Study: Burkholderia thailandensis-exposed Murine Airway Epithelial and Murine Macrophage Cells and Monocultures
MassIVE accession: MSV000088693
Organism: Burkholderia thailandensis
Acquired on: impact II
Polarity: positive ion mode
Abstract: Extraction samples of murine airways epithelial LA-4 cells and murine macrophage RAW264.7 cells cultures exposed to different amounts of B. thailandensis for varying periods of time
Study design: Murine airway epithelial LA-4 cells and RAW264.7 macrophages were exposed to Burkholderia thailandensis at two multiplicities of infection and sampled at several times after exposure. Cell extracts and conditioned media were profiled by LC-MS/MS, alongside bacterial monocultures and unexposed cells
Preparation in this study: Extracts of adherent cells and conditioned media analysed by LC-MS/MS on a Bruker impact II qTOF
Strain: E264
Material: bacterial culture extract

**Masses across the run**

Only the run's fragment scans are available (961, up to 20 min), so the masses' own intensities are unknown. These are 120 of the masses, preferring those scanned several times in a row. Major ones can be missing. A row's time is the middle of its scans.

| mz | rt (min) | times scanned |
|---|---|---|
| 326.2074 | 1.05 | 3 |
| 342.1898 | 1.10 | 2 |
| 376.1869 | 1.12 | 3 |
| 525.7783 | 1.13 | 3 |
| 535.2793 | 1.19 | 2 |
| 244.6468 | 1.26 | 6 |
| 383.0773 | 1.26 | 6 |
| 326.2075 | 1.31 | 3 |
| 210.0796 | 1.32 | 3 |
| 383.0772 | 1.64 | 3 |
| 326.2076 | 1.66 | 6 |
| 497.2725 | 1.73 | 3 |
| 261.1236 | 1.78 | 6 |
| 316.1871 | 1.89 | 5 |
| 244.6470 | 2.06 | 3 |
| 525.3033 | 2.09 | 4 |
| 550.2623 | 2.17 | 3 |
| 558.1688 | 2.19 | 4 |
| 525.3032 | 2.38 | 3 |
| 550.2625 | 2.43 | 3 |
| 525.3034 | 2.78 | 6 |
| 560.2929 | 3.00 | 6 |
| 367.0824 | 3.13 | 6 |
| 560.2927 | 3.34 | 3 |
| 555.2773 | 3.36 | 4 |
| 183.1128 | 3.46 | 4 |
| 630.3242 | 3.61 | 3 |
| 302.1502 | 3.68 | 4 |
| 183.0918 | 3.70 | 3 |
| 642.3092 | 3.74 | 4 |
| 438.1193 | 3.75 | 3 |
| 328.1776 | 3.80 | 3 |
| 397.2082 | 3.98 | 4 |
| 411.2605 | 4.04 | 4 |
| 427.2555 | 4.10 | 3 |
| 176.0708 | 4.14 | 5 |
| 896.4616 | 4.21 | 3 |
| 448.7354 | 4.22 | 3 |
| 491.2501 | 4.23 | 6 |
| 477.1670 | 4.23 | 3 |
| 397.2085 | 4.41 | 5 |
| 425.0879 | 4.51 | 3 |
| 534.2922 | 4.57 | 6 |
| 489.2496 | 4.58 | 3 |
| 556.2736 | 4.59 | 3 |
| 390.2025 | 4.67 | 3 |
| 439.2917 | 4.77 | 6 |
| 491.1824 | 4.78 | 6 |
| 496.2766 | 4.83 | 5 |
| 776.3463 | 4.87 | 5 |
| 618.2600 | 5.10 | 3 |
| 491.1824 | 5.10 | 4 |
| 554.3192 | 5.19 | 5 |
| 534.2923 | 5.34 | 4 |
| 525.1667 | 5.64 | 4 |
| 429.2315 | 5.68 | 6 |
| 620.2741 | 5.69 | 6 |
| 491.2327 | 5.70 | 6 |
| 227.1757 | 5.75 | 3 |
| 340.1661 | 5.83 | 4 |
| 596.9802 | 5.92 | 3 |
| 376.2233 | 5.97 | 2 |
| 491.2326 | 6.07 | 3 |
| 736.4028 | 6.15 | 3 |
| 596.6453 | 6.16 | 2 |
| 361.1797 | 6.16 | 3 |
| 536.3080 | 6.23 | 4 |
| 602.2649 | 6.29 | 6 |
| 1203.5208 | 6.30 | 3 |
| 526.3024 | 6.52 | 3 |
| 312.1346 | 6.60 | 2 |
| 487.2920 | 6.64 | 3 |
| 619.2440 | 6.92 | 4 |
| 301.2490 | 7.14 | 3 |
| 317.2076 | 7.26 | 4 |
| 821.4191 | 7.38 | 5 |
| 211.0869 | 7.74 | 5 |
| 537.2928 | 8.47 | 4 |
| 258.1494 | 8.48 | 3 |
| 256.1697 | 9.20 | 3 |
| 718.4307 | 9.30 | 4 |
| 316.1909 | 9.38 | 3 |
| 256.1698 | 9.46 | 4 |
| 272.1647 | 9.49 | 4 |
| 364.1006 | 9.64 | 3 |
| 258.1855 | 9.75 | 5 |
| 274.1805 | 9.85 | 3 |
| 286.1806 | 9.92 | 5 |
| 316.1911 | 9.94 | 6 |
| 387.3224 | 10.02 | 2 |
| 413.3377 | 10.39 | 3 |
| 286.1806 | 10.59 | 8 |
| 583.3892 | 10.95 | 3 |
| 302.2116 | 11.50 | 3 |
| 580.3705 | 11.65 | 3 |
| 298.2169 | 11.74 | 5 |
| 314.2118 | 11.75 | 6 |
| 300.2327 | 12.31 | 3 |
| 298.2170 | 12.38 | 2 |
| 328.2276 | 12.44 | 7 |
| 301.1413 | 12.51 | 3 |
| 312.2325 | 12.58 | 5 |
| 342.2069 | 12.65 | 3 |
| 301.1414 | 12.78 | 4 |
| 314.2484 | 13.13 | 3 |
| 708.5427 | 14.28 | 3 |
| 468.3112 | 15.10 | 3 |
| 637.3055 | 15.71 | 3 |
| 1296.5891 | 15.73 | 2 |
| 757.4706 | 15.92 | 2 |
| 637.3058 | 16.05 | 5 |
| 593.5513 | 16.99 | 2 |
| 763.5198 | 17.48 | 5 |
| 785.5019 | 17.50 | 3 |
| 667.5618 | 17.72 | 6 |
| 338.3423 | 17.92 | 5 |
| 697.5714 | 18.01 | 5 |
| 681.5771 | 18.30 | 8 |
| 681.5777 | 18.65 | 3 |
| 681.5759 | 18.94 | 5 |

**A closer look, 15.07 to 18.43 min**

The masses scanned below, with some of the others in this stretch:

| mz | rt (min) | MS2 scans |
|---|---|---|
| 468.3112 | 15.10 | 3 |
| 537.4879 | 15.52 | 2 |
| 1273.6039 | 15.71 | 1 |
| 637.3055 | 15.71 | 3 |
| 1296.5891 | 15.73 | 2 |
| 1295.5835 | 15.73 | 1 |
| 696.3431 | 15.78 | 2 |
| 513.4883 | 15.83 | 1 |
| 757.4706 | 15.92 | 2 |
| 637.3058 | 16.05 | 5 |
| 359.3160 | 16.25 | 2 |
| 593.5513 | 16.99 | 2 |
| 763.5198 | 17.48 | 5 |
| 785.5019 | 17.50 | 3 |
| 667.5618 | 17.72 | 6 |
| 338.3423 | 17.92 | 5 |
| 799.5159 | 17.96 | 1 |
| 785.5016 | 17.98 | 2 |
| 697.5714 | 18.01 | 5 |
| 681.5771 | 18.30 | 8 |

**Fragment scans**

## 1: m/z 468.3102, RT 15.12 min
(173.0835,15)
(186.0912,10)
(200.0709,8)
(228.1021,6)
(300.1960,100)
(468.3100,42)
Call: Ranked ion formulas (unconfirmed): C29H42NO4+, score 0.41. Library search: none.

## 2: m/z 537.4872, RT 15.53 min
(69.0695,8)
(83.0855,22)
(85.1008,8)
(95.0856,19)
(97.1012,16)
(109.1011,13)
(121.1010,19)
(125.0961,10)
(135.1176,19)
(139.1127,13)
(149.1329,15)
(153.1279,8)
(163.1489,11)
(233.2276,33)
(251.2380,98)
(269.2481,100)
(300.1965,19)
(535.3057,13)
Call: The ion is C34H65O4+. Confidence 1.00. Class: Fatty Acyls.
Fragment ions: 269.2481 C17H33O2+; 163.1489 C12H19+; 153.1279 C10H17O+; 149.1329 C11H17+; 139.1127 C9H15O+; 135.1176 C10H15+; 125.0961 C8H13O+; 121.1010 C9H13+; 109.1011 C8H13+; 97.1012 C7H13+; 95.0856 C7H11+; 85.1008 C6H13+; 83.0855 C6H11+; 69.0695 C5H9+

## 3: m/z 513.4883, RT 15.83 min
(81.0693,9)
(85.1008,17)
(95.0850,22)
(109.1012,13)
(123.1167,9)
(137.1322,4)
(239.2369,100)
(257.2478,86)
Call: The ion is C32H65O4+. Confidence 1.00. Class: Fatty Acyls.
Fragment ions: 257.2478 C16H33O2+; 239.2369 C16H31O+; 137.1322 C10H17+; 123.1167 C9H15+; 109.1012 C8H13+; 95.0850 C7H11+; 85.1008 C6H13+; 81.0693 C6H9+

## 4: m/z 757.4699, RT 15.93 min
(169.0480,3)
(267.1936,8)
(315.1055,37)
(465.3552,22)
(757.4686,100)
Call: C38H70NaO13+; most likely C38H70O13 as [M+Na]+. No structure assigned. Confidence 0.96. Class: Fatty Acyls.
Fragment ions: 757.4686 C38H70NaO13+ (precursor); 465.3552 C26H50NaO5+; 315.1055 C12H20NaO8+; 267.1936 C14H28NaO3+; 169.0480 C6H10NaO4+
Ranked candidates for C38H70O13 [M+Na]+: CCCCCCCCCCCC(CC(=O)OC(CCCCCCCCC)CC(=O)O)OC1OC(C)C(O)C(O)C1OC1OC(C)C(O)C(O)C1O (in silico) 0.21; not listed 0.79

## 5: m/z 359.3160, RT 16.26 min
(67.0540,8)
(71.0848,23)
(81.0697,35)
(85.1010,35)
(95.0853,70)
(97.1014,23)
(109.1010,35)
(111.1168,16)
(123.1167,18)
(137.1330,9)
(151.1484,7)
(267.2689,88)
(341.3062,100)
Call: Probably MG 18:0, C21H42O4, as [M+H]+. Confidence 0.77.
Fragment ions: 267.2689 C18H35O+ (C3H8O3 lost); 151.1484 C11H19+; 137.1330 C10H17+; 123.1167 C9H15+; 111.1168 C8H15+; 109.1010 C8H13+; 97.1014 C7H13+; 95.0853 C7H11+; 85.1010 C6H13+; 81.0697 C6H9+; 71.0848 C5H11+; 67.0540 C5H7+

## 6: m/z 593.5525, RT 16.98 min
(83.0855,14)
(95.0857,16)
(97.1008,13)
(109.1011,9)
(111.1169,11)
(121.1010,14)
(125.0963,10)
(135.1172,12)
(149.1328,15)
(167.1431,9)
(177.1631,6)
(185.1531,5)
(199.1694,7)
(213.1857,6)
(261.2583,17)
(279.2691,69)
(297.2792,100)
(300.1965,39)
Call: The ion is C38H73O4+. Confidence 0.97.
Fragment ions: 297.2792 C19H37O2+; 279.2691 C19H35O+; 261.2583 C19H33+; 213.1857 C13H25O2+; 199.1694 C12H23O2+; 185.1531 C11H21O2+; 177.1631 C13H21+; 167.1431 C11H19O+; 149.1328 C11H17+; 135.1172 C10H15+; 125.0963 C8H13O+; 121.1010 C9H13+; 111.1169 C8H15+; 109.1011 C8H13+; 97.1008 C7H13+; 95.0857 C7H11+; 83.0855 C6H11+

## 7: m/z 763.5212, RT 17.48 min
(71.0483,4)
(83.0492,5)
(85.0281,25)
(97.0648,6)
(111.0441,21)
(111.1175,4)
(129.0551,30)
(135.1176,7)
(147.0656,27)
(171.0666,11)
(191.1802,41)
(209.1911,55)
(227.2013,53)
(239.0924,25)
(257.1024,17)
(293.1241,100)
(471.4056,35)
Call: The ion is C40H75O13+. Confidence 1.00. Class: Fatty Acyls.
Fragment ions: 471.4056 C28H55O5+; 257.1024 C12H17O6+; 227.2013 C14H27O2+; 191.1802 C14H23+; 147.0656 C6H11O4+; 135.1176 C10H15+; 129.0551 C6H9O3+; 111.1175 C8H15+; 111.0441 C6H7O2+; 97.0648 C6H9O+; 85.0281 C4H5O2+; 83.0492 C5H7O+; 71.0483 C4H7O+

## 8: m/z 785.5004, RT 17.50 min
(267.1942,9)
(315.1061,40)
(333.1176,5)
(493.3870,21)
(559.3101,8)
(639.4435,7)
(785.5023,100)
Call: The ion is C40H74NaO13+.

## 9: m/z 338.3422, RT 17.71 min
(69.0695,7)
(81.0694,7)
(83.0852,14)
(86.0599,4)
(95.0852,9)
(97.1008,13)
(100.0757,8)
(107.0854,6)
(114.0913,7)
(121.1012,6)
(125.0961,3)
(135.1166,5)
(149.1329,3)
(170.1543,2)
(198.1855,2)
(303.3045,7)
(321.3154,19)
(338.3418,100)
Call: Tentative: FA 22:1 amide (C22H43NO, [M+H]+). Class: fatty acid amide.
Fragment ions: 338.3418 C22H44NO+ (precursor); 321.3154 C22H41O+ (NH3 lost); 303.3045 C22H39+ (H2O + NH3 lost); 198.1855 C12H24NO+; 170.1543 C10H20NO+; 149.1329 C11H17+; 135.1166 C10H15+; 125.0961 C8H13O+; 121.1012 C9H13+; 114.0913 C6H12NO+; 107.0854 C8H11+; 100.0757 C5H10NO+; 97.1008 C7H13+; 95.0852 C7H11+; 86.0599 C4H8NO+; 83.0852 C6H11+; 81.0694 C6H9+; 69.0695 C5H9+

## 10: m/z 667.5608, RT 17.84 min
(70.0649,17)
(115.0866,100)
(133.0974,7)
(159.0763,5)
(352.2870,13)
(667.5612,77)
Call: Tentative composition C39H75N2O6+. Confidence 0.67. Class: Carboxylic acids and derivatives.
Fragment ions: 667.5612 C39H75N2O6+ (precursor); 352.2870 C24H36N2+•; 159.0763 C6H11N2O3+; 133.0974 C5H13N2O2+; 115.0866 C5H11N2O+; 70.0649 C4H8N+

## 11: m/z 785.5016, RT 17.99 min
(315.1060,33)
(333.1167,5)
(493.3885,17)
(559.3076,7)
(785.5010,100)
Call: C40H74NaO13+; most likely C40H74O13 as [M+Na]+. No structure assigned. Confidence 0.99. Class: Fatty Acyls.
Fragment ions: 785.5010 C40H74NaO13+ (precursor); 559.3076 C26H48NaO11+; 493.3885 C30H53O5+; 315.1060 C12H20NaO8+
Ranked candidates for C40H74O13 [M+Na]+: CCCCCCCCCCCC(CC(=O)O)OC(=O)CC(CCCCCCCCCCC)OC1OC(C)C(O)C(O)C1OC1OC(C)C(O)C(O)C1O 0.48; CCCCCCCCCCCCC(CC(=O)O)OC(=O)CC(CCCCCCCCCC)OC1OC(C)C(O)C(O)C1OC1OC(C)C(O)C(O)C1O 0.06; CCCCCCCCCCCCC(CC(=O)OC(CCCCCCCCCC)CC(=O)O)OC1OC(C)C(O)C(O)C1OC1OC(C)C(O)C(O)C1O 0.04; CCCCCCCCCCCC(O)CC(=O)C(C(=O)OC1OC(C)C(O)C(O)C1OC1OC(C)C(O)C(O)C1O)C(O)CCCCCCCCCCC 0.03; not listed 0.39

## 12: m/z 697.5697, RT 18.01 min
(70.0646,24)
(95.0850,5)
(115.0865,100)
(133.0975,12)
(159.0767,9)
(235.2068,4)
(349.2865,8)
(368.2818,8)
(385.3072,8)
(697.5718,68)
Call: C40H77N2O7+; most likely C40H76N2O7 as [M+H]+. No structure assigned. Confidence 0.95. Class: Carboxylic acids and derivatives.
Fragment ions: 697.5718 C40H77N2O7+ (precursor); 159.0767 C6H11N2O3+; 133.0975 C5H13N2O2+; 115.0865 C5H11N2O+; 95.0850 C7H11+; 70.0646 C4H8N+

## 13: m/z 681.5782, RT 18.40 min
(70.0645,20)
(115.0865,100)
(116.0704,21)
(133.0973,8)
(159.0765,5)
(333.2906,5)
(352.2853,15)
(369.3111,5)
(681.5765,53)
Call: [M+H]+ of C40H76N2O6; a weak lead is CCCCCCCCCCCCCC(CC(=O)NC(CCCN)C(=O)O)OC(=O)CC(O)CCCCCCCC1CC1CCCCCC or something close to it. Confidence 0.53. Class: Carboxylic acids and derivatives.
Fragment ions: 681.5765 C40H77N2O6+ (precursor); 369.3111 C21H41N2O3+; 352.2853 C21H38NO3+; 333.2906 C21H37N2O+; 159.0765 C6H11N2O3+; 133.0973 C5H13N2O2+; 116.0704 C5H10NO2+; 115.0865 C5H11N2O+; 70.0645 C4H8N+

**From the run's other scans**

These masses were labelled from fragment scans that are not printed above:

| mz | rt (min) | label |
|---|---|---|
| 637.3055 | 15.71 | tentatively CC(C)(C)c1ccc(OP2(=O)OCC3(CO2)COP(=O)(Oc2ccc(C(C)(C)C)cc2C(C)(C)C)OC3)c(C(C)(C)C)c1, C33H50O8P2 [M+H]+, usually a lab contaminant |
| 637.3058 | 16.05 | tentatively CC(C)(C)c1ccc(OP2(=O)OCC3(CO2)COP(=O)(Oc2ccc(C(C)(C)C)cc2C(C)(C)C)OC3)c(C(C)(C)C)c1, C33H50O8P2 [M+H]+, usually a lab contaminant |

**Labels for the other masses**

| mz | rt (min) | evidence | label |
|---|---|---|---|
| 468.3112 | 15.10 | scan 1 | not assigned |
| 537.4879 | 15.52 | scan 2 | C34H65O4+ |
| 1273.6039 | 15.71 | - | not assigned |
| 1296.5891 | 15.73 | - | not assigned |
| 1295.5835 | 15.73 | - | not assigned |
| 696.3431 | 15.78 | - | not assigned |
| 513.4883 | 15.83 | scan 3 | C32H65O4+ |
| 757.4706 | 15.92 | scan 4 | probably C38H70O13 [M+Na]+ |
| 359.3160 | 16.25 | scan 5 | likely MG 18:0, C21H42O4 [M+H]+ |
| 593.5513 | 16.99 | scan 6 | C38H73O4+ |
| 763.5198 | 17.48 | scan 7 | C40H75O13+ |
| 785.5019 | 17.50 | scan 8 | probably C40H74NaO13+ |
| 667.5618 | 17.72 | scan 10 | tentatively C39H75N2O6+ |
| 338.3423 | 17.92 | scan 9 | tentatively FA 22:1 amide or an isomer, C22H43NO [M+H]+, usually a lab contaminant |
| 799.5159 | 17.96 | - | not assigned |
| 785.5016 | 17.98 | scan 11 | probably C40H74O13 [M+Na]+ |
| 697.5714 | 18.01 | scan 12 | probably C40H76N2O7 [M+H]+ |
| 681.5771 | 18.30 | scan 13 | tentatively CCCCCCCCCCCCCC(CC(=O)NC(CCCN)C(=O)O)OC(=O)CC(O)CCCCCCCC1CC1CCCCCC or an isomer, C40H76N2O6 [M+H]+ |